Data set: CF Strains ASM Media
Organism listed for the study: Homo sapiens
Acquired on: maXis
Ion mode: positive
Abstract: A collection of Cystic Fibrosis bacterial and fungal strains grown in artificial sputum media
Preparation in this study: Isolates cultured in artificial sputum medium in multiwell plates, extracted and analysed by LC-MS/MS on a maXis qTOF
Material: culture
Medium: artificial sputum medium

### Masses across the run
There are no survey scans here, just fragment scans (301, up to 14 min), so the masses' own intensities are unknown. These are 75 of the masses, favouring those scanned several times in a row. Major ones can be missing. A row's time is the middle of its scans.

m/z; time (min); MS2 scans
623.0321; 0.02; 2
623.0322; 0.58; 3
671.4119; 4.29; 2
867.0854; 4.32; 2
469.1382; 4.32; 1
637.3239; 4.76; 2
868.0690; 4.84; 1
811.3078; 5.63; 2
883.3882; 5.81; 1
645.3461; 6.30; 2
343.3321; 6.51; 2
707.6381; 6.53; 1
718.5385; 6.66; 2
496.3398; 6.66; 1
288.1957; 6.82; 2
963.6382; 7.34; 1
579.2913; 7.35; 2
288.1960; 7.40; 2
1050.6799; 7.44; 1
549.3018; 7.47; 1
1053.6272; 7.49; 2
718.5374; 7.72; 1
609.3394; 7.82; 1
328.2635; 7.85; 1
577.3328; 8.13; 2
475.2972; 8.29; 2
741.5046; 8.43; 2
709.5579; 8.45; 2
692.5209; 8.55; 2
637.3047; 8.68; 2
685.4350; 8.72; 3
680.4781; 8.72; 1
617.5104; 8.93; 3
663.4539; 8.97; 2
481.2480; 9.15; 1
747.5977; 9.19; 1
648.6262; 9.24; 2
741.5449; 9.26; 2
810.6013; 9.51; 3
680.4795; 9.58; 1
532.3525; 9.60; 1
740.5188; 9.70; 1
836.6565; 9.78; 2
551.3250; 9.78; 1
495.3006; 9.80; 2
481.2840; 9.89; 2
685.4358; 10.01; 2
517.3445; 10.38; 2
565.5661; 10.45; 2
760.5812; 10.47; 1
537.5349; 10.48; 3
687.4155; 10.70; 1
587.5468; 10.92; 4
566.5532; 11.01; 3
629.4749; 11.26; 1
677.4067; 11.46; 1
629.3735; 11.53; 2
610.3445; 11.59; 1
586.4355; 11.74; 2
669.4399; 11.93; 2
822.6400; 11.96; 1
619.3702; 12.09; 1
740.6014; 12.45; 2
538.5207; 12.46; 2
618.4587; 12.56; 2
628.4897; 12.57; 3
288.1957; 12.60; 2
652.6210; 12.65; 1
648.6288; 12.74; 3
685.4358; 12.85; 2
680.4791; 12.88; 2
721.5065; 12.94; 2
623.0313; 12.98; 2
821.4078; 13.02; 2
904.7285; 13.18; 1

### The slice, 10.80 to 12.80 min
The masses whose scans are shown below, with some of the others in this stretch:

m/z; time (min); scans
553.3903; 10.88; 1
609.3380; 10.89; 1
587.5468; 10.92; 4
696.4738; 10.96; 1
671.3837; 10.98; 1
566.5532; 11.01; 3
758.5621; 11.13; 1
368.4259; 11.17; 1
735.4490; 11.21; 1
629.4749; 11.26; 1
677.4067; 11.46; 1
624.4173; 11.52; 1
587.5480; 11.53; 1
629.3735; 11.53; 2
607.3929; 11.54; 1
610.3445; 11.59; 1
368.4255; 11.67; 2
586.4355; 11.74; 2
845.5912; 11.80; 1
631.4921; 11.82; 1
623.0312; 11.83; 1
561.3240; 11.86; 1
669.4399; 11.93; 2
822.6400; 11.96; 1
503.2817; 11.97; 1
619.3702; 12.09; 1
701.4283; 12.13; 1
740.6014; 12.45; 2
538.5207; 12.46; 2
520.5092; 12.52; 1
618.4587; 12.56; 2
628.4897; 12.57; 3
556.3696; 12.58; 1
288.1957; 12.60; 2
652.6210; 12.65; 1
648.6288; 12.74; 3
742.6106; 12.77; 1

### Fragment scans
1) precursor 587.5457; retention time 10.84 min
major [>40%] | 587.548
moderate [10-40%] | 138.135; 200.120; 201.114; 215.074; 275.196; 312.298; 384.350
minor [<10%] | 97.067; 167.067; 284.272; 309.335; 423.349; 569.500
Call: Tentative composition C36H72N2NaO2+. This ion alone may not settle the call.

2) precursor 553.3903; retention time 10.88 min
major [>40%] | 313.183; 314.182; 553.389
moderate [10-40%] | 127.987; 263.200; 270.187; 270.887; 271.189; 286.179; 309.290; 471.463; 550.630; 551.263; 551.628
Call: Tentative composition C30H58NaO5S+. This scan alone may not settle the call.

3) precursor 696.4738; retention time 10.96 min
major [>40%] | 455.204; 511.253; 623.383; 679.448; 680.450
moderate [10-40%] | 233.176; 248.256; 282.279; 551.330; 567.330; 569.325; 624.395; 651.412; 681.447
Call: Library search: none. No formula scored well. Losses from the precursor: NH3 to 679.448, C2H7N to 651.412.

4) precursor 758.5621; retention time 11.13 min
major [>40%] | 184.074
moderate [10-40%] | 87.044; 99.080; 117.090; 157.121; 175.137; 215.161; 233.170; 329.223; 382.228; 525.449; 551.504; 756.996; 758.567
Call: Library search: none. No formula scored well. By mass alone: 87.044 C4H7O2+.

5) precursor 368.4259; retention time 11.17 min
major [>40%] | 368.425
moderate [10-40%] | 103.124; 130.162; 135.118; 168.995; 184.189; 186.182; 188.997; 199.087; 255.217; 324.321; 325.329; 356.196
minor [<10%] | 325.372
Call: Tentative composition C25H54N+. This scan alone may not settle the call. Some main peaks are unassigned, so the spectrum may be mixed.

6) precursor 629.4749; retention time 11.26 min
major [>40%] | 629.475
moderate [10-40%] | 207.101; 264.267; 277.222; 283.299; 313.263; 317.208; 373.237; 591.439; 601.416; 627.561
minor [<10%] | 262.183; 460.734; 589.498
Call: Tentative composition C37H66NaO6+.

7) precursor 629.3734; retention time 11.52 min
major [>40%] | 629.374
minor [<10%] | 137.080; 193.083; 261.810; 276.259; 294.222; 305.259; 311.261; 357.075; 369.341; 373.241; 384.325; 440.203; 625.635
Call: Tentative composition C38H55NaO4P+. This ion alone may not settle the call.

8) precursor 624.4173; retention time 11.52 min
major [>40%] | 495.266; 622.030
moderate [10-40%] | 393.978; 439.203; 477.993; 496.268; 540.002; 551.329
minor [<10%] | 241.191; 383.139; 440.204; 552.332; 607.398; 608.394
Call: Tentative composition C38H59NO4P+. This ion alone may not settle the call. Some main peaks are unassigned, so the spectrum may be mixed.

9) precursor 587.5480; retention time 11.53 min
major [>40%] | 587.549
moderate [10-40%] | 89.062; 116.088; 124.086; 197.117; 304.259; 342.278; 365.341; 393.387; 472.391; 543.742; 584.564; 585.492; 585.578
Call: Tentative composition C36H72N2NaO2+. This ion alone may not settle the call.

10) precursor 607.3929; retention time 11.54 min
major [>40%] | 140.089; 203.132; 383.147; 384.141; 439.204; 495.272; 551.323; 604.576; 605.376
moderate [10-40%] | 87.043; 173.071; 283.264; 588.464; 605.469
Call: Tentative composition C38H56O4P+. This scan alone may not settle the call. Some main peaks are unassigned, so the spectrum may be mixed.

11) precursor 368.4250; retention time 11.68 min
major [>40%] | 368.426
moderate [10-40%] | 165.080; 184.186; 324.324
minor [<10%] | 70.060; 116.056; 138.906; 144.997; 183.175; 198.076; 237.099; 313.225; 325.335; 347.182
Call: Tentative composition C25H54N+.

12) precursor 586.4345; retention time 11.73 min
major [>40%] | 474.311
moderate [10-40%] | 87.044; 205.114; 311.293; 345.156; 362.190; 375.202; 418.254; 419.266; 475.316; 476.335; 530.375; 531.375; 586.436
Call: Tentative composition C36H61NO3P+. This scan alone may not settle the call.

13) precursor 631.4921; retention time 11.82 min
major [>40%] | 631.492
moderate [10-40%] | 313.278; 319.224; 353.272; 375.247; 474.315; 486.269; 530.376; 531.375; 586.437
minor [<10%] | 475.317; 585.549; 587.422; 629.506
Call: Tentative composition C37H68NaO6+. This scan alone may not settle the call.

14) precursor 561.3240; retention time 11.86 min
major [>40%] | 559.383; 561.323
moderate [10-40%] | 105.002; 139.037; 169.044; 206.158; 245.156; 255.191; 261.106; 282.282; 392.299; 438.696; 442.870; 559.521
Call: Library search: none. No formula scored well.

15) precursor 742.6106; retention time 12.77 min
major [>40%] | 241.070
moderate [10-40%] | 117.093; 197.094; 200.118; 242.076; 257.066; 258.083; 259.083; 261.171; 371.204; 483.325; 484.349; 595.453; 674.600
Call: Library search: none. No formula scored well.

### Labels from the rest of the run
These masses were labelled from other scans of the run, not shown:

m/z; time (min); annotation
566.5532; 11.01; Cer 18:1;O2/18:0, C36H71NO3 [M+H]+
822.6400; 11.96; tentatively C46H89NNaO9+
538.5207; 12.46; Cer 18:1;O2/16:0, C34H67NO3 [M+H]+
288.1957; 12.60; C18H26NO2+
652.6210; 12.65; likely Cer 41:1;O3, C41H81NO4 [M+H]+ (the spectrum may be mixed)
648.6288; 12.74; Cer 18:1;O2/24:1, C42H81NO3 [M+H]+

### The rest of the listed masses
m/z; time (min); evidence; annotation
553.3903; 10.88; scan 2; tentatively C30H58NaO5S+
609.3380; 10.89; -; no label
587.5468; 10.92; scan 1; tentatively C36H72N2NaO2+
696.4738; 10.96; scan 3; no label
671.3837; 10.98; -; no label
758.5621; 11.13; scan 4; no label
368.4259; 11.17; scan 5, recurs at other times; tentatively C25H54N+ (the spectrum may be mixed) (perhaps background, or a peak's tail)
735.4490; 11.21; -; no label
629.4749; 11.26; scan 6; tentatively C37H66NaO6+
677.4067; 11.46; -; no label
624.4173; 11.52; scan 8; tentatively C38H59NO4P+ (the spectrum may be mixed)
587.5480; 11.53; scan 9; tentatively C36H72N2NaO2+
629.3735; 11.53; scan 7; tentatively C38H55NaO4P+
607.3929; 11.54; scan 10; tentatively C38H56O4P+ (the spectrum may be mixed)
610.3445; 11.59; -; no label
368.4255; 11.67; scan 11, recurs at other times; tentatively C25H54N+ (perhaps background, or a peak's tail)
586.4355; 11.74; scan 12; tentatively C36H61NO3P+
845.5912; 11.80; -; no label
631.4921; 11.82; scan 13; tentatively C37H68NaO6+
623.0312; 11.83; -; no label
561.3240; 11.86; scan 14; no label
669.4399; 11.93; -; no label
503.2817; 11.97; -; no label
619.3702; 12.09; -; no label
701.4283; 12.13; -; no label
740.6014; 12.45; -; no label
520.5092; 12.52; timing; probably [M+H-H2O]+ of the molecule that gives 538.5207 (Cer 18:1;O2/16:0)
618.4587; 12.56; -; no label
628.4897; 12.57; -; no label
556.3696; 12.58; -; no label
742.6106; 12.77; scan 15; no label

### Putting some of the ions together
- At 12.46 min, 2 masses probably come from one molecule, Cer 18:1;O2/16:0 (C34H67NO3): 538.5207 [M+H]+ and 520.5092 [M+H-H2O]+.